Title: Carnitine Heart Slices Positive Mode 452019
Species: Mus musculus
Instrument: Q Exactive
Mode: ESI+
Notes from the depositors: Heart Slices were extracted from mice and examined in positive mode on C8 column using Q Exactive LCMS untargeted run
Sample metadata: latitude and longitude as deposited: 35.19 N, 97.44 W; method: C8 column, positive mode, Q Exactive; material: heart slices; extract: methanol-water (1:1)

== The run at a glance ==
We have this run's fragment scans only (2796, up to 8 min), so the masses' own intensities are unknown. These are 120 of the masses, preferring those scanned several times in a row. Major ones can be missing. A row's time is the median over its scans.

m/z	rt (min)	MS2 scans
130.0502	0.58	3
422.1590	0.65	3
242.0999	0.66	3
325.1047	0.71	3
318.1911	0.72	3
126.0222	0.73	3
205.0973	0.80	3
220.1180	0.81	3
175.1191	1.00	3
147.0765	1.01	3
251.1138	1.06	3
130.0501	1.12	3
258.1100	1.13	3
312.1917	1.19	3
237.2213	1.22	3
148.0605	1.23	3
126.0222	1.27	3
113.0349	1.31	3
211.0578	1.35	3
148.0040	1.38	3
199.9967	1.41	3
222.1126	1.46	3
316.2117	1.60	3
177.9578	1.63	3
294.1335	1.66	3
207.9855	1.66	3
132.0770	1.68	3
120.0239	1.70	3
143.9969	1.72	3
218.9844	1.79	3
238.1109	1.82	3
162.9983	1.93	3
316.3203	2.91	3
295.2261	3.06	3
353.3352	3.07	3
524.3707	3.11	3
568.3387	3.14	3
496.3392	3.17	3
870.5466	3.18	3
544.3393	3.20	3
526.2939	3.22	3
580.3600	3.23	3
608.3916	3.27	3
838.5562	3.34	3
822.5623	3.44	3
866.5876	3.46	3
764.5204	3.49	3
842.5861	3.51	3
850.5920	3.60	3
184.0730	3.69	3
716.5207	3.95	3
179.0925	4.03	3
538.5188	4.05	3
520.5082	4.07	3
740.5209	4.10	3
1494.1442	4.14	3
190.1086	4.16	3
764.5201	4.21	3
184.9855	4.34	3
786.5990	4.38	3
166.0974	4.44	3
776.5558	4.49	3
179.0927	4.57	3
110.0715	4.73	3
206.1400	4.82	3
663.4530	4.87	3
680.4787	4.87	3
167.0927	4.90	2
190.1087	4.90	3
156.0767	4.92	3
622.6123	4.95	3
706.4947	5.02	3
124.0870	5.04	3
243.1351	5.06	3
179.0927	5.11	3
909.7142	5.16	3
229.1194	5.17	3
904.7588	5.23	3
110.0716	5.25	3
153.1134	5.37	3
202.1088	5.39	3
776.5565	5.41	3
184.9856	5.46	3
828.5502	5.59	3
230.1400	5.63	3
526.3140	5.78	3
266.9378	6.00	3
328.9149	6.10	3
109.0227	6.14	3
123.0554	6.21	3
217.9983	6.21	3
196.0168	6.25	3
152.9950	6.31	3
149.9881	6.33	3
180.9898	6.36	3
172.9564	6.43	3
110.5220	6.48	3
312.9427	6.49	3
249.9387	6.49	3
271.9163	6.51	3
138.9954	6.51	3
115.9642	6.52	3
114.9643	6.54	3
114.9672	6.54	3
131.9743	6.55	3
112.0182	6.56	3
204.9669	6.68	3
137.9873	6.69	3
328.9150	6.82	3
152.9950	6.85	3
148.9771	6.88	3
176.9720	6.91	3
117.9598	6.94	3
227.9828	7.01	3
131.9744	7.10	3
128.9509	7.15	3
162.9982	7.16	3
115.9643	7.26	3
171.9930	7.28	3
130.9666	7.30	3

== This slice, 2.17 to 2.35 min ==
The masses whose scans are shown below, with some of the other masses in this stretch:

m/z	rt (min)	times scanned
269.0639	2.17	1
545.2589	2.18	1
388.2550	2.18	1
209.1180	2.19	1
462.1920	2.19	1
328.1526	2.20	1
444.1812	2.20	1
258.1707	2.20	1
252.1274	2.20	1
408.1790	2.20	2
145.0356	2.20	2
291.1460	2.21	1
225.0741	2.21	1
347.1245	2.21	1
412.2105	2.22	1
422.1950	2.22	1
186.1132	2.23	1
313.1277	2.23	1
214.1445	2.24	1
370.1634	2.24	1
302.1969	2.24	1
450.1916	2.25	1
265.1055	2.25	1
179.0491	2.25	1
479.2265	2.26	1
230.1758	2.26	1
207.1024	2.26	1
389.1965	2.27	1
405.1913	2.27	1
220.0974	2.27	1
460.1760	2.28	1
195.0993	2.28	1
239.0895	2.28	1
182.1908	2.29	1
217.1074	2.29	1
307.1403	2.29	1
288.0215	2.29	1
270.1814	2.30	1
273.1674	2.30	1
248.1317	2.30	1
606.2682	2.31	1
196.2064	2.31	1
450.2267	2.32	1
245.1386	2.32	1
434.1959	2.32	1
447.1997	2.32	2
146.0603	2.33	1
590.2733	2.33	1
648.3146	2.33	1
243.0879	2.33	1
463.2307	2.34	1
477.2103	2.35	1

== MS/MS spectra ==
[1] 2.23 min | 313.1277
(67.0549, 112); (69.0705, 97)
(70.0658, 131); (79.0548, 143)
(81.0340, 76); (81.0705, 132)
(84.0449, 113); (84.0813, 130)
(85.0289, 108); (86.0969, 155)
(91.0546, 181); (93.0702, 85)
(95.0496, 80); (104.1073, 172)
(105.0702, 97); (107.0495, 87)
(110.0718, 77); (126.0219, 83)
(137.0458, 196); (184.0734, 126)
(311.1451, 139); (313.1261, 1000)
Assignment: Fragments with one fitting formula: 105.0702 C8H9+, 104.1073 C5H14NO+, 95.0496 C6H7O+, 93.0702 C7H9+, 91.0546 C7H7+, 86.0969 C5H12N+, 85.0289 C4H5O2+, 84.0813 C5H10N+, 84.0449 C4H6NO+, 81.0705 C6H9+, 81.0340 C5H5O+, 79.0548 C6H7+, 70.0658 C4H8N+, 69.0705 C5H9+, 67.0549 C5H7+.

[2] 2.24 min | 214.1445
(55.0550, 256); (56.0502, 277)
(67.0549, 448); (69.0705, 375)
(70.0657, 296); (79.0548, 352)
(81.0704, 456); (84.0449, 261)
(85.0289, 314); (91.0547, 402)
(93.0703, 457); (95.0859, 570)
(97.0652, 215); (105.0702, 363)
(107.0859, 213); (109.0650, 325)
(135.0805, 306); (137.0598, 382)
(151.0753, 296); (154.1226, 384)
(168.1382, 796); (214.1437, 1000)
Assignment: Best ion formula, uncertain: C11H20NO3+. Estimated probability 0.87.
Annotated peaks: m/z 55.0550 C4H7+ | m/z 56.0502 C3H6N+ | m/z 67.0549 C5H7+ | m/z 69.0705 C5H9+ | m/z 70.0657 C4H8N+ | m/z 79.0548 C6H7+ | m/z 81.0704 C6H9+ | m/z 84.0449 C4H6NO+ | m/z 85.0289 C4H5O2+ | m/z 91.0547 C7H7+ | m/z 93.0703 C7H9+ | m/z 95.0859 C7H11+ | m/z 97.0652 C6H9O+ | m/z 105.0702 C8H9+ | m/z 107.0859 C8H11+ | m/z 109.0650 C7H9O+ | m/z 135.0805 C9H11O+ | m/z 137.0598 C8H9O2+ | m/z 151.0753 C9H11O2+ | m/z 154.1226 C9H16NO+ loss of C2H4O2 | m/z 168.1382 C10H18NO+ loss of CH2O2 | m/z 214.1437 C11H20NO3+ (precursor)

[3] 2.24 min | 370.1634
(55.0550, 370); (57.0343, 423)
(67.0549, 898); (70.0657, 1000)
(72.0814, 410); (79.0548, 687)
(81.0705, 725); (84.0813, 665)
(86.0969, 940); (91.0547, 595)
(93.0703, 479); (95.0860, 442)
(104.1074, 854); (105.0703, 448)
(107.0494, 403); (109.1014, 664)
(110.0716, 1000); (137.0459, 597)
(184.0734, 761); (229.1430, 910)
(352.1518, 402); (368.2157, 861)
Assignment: Best ion formula, uncertain: C14H29NO8P+. A better scan would help confirm this. Estimated probability 0.89.
Annotated peaks: m/z 55.0550 C4H7+ | m/z 57.0343 C3H5O+ | m/z 67.0549 C5H7+ | m/z 70.0657 C4H8N+ | m/z 72.0814 C4H10N+ | m/z 79.0548 C6H7+ | m/z 81.0705 C6H9+ | m/z 84.0813 C5H10N+ | m/z 86.0969 C5H12N+ | m/z 91.0547 C7H7+ | m/z 93.0703 C7H9+ | m/z 95.0860 C7H11+ | m/z 104.1074 C5H14NO+ | m/z 105.0703 C8H9+ | m/z 107.0494 C7H7O+ | m/z 109.1014 C8H13+ | m/z 137.0459 C4H9O5+ | m/z 184.0734 C5H15NO4P+ | m/z 229.1430 C12H21O4+ | m/z 352.1518 C14H27NO7P+ loss of H2O

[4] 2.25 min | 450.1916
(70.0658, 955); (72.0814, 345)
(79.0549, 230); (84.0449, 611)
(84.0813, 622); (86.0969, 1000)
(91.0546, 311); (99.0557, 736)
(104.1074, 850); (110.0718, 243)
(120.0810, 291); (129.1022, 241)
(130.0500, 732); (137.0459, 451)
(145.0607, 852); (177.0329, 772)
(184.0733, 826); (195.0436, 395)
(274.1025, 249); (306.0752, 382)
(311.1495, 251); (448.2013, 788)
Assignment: Fragments with one fitting formula: 145.0607 C5H9N2O3+, 130.0500 C5H8NO3+, 120.0810 C8H10N+, 104.1074 C5H14NO+, 99.0557 C4H7N2O+, 91.0546 C7H7+, 86.0969 C5H12N+, 84.0813 C5H10N+, 84.0449 C4H6NO+, 79.0549 C6H7+, 72.0814 C4H10N+, 70.0658 C4H8N+.

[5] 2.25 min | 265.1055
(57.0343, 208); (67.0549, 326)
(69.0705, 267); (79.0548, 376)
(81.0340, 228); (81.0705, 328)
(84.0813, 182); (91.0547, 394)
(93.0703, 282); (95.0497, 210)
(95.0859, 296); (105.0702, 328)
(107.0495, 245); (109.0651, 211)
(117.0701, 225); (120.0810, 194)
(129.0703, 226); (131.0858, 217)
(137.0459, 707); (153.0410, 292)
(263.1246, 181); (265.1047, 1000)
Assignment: Fragments with one fitting formula: 131.0858 C10H11+, 129.0703 C10H9+, 120.0810 C8H10N+, 117.0701 C9H9+, 105.0702 C8H9+, 95.0859 C7H11+, 95.0497 C6H7O+, 93.0703 C7H9+, 91.0547 C7H7+, 84.0813 C5H10N+, 81.0705 C6H9+, 81.0340 C5H5O+, 79.0548 C6H7+, 69.0705 C5H9+, 67.0549 C5H7+, 57.0343 C3H5O+.

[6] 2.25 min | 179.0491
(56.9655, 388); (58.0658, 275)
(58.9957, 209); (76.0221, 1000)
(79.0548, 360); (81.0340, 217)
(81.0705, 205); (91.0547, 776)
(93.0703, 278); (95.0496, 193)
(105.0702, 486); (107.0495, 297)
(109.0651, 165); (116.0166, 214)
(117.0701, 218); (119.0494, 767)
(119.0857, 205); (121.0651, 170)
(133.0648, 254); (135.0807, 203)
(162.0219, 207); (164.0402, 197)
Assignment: [M+H]+ of C5H10N2O3S; probably Cys-gly, NC(CS)C(=O)NCC(=O)O or a near isomer.

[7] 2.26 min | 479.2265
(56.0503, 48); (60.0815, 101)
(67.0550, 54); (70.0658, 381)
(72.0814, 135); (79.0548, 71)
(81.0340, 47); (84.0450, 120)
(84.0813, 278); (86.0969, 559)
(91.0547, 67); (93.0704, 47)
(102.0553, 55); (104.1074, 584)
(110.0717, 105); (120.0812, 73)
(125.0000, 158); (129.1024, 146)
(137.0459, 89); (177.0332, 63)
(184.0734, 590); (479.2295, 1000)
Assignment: Fragments with one fitting formula: 120.0812 C8H10N+, 104.1074 C5H14NO+, 102.0553 C4H8NO2+, 93.0704 C7H9+, 91.0547 C7H7+, 86.0969 C5H12N+, 84.0813 C5H10N+, 84.0450 C4H6NO+, 81.0340 C5H5O+, 79.0548 C6H7+, 72.0814 C4H10N+, 70.0658 C4H8N+, 67.0550 C5H7+, 60.0815 C3H10N+, 56.0503 C3H6N+.

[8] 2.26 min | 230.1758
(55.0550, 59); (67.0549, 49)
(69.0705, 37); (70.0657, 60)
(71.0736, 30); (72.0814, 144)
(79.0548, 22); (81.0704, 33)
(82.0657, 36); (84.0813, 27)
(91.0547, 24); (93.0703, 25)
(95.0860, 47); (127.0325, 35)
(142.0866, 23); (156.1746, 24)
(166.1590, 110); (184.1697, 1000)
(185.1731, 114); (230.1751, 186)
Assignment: C12H24NO3+; most likely C12H23NO3 as [M+H]+. No structure assigned. Estimated probability 0.83. Likely class: Carboxylic acids and derivatives.
Annotated peaks: m/z 55.0550 C4H7+ | m/z 67.0549 C5H7+ | m/z 70.0657 C4H8N+ | m/z 72.0814 C4H10N+ | m/z 95.0860 C7H11+ | m/z 166.1590 C11H20N+ loss of CH2O2 + H2O | m/z 184.1697 C11H22NO+ loss of CH2O2 | m/z 230.1751 C12H24NO3+ (precursor)

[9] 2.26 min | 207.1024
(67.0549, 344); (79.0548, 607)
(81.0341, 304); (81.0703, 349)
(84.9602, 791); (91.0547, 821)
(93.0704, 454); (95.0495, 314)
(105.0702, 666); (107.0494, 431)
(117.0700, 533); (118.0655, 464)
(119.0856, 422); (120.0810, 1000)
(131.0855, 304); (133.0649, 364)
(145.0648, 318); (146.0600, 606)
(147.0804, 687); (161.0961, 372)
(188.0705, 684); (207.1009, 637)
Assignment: Fragments with one fitting formula: 131.0855 C10H11+, 119.0856 C9H11+, 117.0700 C9H9+, 105.0702 C8H9+, 95.0495 C6H7O+, 93.0704 C7H9+, 91.0547 C7H7+, 81.0703 C6H9+, 81.0341 C5H5O+, 79.0548 C6H7+, 67.0549 C5H7+.

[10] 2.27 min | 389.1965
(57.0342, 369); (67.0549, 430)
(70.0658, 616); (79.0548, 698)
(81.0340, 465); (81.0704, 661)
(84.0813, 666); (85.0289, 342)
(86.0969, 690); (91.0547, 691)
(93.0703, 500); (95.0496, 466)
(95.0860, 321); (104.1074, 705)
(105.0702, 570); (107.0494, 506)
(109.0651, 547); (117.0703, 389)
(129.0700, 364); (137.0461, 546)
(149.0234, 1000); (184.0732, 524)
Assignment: Fragments with one fitting formula: 129.0700 C10H9+, 117.0703 C9H9+, 105.0702 C8H9+, 104.1074 C5H14NO+, 95.0860 C7H11+, 95.0496 C6H7O+, 93.0703 C7H9+, 91.0547 C7H7+, 86.0969 C5H12N+, 85.0289 C4H5O2+, 84.0813 C5H10N+, 81.0704 C6H9+, 81.0340 C5H5O+, 79.0548 C6H7+, 70.0658 C4H8N+, 67.0549 C5H7+, 57.0342 C3H5O+. Tentative formulas, best first: C23H25N4O2+, score 0.28.

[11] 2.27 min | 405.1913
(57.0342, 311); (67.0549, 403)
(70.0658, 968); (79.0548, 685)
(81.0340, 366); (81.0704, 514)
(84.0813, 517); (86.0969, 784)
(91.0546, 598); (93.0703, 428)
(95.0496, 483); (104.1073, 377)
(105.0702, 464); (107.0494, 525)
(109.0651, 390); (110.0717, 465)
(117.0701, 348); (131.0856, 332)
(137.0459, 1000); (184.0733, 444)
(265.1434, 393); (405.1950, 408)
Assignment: Fragments with one fitting formula: 131.0856 C10H11+, 117.0701 C9H9+, 105.0702 C8H9+, 104.1073 C5H14NO+, 95.0496 C6H7O+, 93.0703 C7H9+, 91.0546 C7H7+, 86.0969 C5H12N+, 84.0813 C5H10N+, 81.0704 C6H9+, 81.0340 C5H5O+, 79.0548 C6H7+, 70.0658 C4H8N+, 67.0549 C5H7+, 57.0342 C3H5O+. Tentative formulas, best first: C23H25N4O3+, score 0.38.

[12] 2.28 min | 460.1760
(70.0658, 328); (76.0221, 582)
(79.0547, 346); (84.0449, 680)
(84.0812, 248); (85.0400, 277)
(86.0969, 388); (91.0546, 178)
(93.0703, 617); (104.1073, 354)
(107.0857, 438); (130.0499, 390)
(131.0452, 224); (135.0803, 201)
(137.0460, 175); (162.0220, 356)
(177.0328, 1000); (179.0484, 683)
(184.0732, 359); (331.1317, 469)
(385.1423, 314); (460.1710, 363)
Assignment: Fragments with one fitting formula: 130.0499 C5H8NO3+, 107.0857 C8H11+, 104.1073 C5H14NO+, 93.0703 C7H9+, 91.0546 C7H7+, 86.0969 C5H12N+, 85.0400 C3H5N2O+, 84.0812 C5H10N+, 84.0449 C4H6NO+, 79.0547 C6H7+, 70.0658 C4H8N+. Tentative formulas, best first: C19H30N3O8S+, score 0.11.

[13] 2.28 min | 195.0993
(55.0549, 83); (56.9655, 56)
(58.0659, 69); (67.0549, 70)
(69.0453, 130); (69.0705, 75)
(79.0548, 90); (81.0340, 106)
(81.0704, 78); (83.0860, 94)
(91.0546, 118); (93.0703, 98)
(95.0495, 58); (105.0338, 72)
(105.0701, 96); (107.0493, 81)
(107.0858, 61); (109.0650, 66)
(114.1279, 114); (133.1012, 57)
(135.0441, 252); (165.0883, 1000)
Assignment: Best ion formula, uncertain: C9H16NaO3+. This spectrum alone may not be enough to confirm it. Estimated probability 0.63.
Annotated peaks: m/z 55.0549 C4H7+ | m/z 67.0549 C5H7+ | m/z 69.0705 C5H9+ | m/z 79.0548 C6H7+ | m/z 81.0340 C5H5O+ | m/z 81.0704 C6H9+ | m/z 83.0860 C6H11+ | m/z 91.0546 C7H7+ | m/z 93.0703 C7H9+ | m/z 95.0495 C6H7O+ | m/z 105.0701 C8H9+ | m/z 107.0493 C7H7O+ | m/z 107.0858 C8H11+ | m/z 109.0650 C7H9O+ | m/z 165.0883 C8H14NaO2+ loss of CH2O

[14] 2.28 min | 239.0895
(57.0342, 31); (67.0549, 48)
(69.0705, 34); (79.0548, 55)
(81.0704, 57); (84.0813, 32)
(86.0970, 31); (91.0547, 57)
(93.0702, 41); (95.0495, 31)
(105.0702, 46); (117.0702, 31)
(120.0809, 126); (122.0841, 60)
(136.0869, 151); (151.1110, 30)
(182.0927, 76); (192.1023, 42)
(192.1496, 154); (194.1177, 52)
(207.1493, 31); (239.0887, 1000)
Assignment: Fragments with one fitting formula: 136.0869 C7H10N3+, 120.0809 C8H10N+, 93.0702 C7H9+, 86.0970 C5H12N+, 84.0813 C5H10N+, 81.0704 C6H9+, 79.0548 C6H7+, 69.0705 C5H9+, 67.0549 C5H7+, 57.0342 C3H5O+.

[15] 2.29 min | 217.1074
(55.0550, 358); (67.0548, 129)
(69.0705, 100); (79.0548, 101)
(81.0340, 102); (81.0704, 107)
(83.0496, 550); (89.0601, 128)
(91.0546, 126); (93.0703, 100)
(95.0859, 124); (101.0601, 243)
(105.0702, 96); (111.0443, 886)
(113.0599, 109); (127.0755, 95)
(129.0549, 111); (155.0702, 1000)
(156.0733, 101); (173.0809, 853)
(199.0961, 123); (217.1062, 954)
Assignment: C10H17O5+; most likely C10H16O5 as [M+H]+. No structure assigned. A better scan would help confirm this. Estimated probability 0.82.
Annotated peaks: m/z 55.0550 C4H7+ | m/z 67.0548 C5H7+ | m/z 69.0705 C5H9+ | m/z 79.0548 C6H7+ | m/z 81.0340 C5H5O+ | m/z 81.0704 C6H9+ | m/z 83.0496 C5H7O+ | m/z 89.0601 C4H9O2+ | m/z 91.0546 C7H7+ | m/z 93.0703 C7H9+ | m/z 95.0859 C7H11+ | m/z 101.0601 C5H9O2+ | m/z 105.0702 C8H9+ | m/z 111.0443 C6H7O2+ | m/z 113.0599 C6H9O2+ | m/z 127.0755 C7H11O2+ loss of C3H6O3 | m/z 129.0549 C6H9O3+ loss of C4H8O2 | m/z 155.0702 C8H11O3+ loss of C2H6O2 | m/z 173.0809 C8H13O4+ loss of C2H4O | m/z 199.0961 C10H15O4+ loss of H2O | m/z 217.1062 C10H17O5+ (precursor)

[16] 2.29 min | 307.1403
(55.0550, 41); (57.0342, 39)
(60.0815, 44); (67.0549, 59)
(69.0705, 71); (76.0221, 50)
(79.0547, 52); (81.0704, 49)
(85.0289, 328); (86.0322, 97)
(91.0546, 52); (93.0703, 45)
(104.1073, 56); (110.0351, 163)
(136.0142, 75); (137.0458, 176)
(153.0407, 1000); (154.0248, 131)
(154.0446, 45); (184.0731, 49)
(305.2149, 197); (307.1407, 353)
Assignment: Best ion formula, uncertain: C13H23O8+. This spectrum alone may not be enough to confirm it. Estimated probability 0.57.
Annotated peaks: m/z 55.0550 C4H7+ | m/z 67.0549 C5H7+ | m/z 69.0705 C5H9+ | m/z 79.0547 C6H7+ | m/z 81.0704 C6H9+ | m/z 85.0289 C4H5O2+ | m/z 91.0546 C7H7+ | m/z 93.0703 C7H9+ | m/z 137.0458 C4H9O5+ | m/z 153.0407 C4H9O6+ | m/z 307.1407 C13H23O8+ (precursor)

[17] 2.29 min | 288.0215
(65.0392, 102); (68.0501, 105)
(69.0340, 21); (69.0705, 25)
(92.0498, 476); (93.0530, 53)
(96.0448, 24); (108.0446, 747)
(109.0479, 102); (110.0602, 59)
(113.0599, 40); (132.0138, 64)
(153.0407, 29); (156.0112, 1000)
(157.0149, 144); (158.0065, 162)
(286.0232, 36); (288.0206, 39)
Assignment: Tentatively Cc1onc(NS(=O)(=O)c2ccc(N)cc2)c1Cl (C10H10ClN3O3S, [M+H]+). A better scan would help confirm this. Estimated probability 0.53.
Structure candidates for C10H10ClN3O3S [M+H]+, most likely first: Cc1onc(NS(=O)(=O)c2ccc(N)cc2)c1Cl: 0.53 | not listed: 0.47
Annotated peaks: m/z 65.0392 C5H5+ | m/z 68.0501 C4H6N+ | m/z 92.0498 C6H6N+ | m/z 108.0446 C6H6NO+ | m/z 110.0602 C6H8NO+ | m/z 156.0112 C6H6NO2S+ | m/z 288.0206 C10H11ClN3O3S+ (precursor)

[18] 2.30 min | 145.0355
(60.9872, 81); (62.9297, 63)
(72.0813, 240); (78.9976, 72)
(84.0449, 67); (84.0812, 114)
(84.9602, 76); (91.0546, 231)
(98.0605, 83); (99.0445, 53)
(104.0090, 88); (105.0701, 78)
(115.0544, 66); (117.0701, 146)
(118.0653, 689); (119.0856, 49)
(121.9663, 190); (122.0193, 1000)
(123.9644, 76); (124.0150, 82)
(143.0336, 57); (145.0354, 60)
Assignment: Fragments with one fitting formula: 99.0445 C5H7O2+, 84.0449 C4H6NO+.

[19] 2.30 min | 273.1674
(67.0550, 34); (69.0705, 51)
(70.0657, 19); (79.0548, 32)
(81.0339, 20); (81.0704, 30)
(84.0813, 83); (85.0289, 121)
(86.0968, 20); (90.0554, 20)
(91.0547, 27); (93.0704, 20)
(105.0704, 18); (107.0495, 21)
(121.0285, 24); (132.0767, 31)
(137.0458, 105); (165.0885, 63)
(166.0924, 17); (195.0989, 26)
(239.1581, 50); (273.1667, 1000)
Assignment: Fragments with one fitting formula: 105.0704 C8H9+, 93.0704 C7H9+, 91.0547 C7H7+, 86.0968 C5H12N+, 84.0813 C5H10N+, 81.0704 C6H9+, 79.0548 C6H7+, 70.0657 C4H8N+, 69.0705 C5H9+, 67.0550 C5H7+.

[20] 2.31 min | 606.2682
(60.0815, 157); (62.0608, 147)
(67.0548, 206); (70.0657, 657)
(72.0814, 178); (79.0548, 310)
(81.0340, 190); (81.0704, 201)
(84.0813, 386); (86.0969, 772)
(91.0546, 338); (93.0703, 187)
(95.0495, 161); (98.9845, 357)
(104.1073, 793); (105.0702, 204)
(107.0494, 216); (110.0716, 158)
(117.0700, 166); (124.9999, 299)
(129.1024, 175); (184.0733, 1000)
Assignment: Fragments with one fitting formula: 117.0700 C9H9+, 105.0702 C8H9+, 104.1073 C5H14NO+, 95.0495 C6H7O+, 93.0703 C7H9+, 91.0546 C7H7+, 86.0969 C5H12N+, 84.0813 C5H10N+, 81.0704 C6H9+, 81.0340 C5H5O+, 79.0548 C6H7+, 72.0814 C4H10N+, 70.0657 C4H8N+, 67.0548 C5H7+, 62.0608 C2H8NO+, 60.0815 C3H10N+.

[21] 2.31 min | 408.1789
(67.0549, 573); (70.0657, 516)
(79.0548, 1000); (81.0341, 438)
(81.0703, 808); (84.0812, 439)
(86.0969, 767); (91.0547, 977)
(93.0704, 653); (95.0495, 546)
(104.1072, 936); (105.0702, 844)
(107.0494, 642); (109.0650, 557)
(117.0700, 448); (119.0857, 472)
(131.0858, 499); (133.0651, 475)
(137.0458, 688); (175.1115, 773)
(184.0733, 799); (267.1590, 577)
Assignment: Fragments with one fitting formula: 131.0858 C10H11+, 119.0857 C9H11+, 117.0700 C9H9+, 105.0702 C8H9+, 104.1072 C5H14NO+, 93.0704 C7H9+, 91.0547 C7H7+, 86.0969 C5H12N+, 84.0812 C5H10N+, 81.0703 C6H9+, 81.0341 C5H5O+, 79.0548 C6H7+, 70.0657 C4H8N+, 67.0549 C5H7+. Tentative formulas, best first: C24H26NO5+, score 0.36.

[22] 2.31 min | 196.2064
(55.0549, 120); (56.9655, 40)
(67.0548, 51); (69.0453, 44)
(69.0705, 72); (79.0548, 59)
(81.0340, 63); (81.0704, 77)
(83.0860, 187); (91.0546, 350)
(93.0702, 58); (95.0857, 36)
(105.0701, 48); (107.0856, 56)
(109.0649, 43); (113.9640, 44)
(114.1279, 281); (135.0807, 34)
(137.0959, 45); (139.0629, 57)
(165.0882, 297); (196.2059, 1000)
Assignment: C13H26N+; most likely C13H25N as [M+H]+. No structure assigned.

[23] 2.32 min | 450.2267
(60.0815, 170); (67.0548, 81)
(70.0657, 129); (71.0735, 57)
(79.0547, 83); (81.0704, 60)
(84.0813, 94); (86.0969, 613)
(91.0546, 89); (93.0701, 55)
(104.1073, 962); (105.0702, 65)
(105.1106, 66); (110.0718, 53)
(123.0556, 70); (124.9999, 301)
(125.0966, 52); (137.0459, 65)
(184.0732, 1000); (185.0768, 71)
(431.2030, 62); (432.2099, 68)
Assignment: Fragments with one fitting formula: 125.0966 C8H13O+, 105.0702 C8H9+, 104.1073 C5H14NO+, 93.0701 C7H9+, 91.0546 C7H7+, 86.0969 C5H12N+, 84.0813 C5H10N+, 81.0704 C6H9+, 79.0547 C6H7+, 70.0657 C4H8N+, 67.0548 C5H7+, 60.0815 C3H10N+.

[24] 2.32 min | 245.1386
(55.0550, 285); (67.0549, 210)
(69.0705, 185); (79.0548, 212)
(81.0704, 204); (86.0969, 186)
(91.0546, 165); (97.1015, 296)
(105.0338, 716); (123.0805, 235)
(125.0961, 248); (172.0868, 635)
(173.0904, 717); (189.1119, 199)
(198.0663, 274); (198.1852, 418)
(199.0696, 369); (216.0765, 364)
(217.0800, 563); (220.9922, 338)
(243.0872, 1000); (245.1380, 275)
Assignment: Fragments with one fitting formula: 172.0868 C10H10N3+, 97.1015 C7H13+, 86.0969 C5H12N+, 81.0704 C6H9+, 79.0548 C6H7+, 69.0705 C5H9+, 67.0549 C5H7+, 55.0550 C4H7+.

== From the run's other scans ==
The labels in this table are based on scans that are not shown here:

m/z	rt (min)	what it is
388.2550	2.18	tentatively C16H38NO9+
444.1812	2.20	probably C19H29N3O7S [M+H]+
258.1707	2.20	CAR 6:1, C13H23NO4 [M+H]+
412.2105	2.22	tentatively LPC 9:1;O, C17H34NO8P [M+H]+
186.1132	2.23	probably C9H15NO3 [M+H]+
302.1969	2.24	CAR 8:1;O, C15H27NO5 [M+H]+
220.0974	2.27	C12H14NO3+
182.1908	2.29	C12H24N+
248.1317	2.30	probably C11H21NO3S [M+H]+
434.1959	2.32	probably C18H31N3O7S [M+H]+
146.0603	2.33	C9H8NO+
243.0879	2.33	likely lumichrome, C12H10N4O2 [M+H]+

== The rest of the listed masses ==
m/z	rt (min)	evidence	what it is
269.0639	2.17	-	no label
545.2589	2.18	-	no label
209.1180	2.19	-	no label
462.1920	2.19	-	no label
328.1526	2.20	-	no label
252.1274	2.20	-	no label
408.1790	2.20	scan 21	no label
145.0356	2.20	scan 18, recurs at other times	no label (perhaps background, or a peak's tail)
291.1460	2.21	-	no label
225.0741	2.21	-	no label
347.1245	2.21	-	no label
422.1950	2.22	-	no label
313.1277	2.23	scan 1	no label
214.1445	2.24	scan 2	tentatively C11H20NO3+
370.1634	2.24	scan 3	tentatively C14H29NO8P+
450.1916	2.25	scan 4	no label
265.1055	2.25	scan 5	no label
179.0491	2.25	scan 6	likely Cys-gly or an isomer, C5H10N2O3S [M+H]+
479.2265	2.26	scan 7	no label
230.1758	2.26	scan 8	probably C12H23NO3 [M+H]+
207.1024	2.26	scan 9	no label
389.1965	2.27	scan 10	no label
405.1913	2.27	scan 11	no label
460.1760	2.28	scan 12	no label
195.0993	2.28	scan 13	tentatively C9H16NaO3+
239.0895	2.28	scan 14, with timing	probably [M+Na]+ of the molecule that gives 217.1074 (C10H16O5)
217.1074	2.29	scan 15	probably C10H16O5 [M+H]+
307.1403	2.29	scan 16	tentatively C13H23O8+
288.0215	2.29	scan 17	tentatively Cc1onc(NS(=O)(=O)c2ccc(N)cc2)c1Cl, C10H10ClN3O3S [M+H]+, often an added standard
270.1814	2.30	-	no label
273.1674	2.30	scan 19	no label
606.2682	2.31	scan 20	no label
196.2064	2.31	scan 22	probably C13H25N [M+H]+
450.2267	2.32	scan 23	no label
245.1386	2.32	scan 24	no label
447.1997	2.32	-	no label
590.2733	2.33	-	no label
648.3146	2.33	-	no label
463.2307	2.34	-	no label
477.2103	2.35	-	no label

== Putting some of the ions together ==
- At 2.29 min, 2 masses probably come from one molecule, C10H16O5: 217.1074 [M+H]+ and 239.0895 [M+Na]+.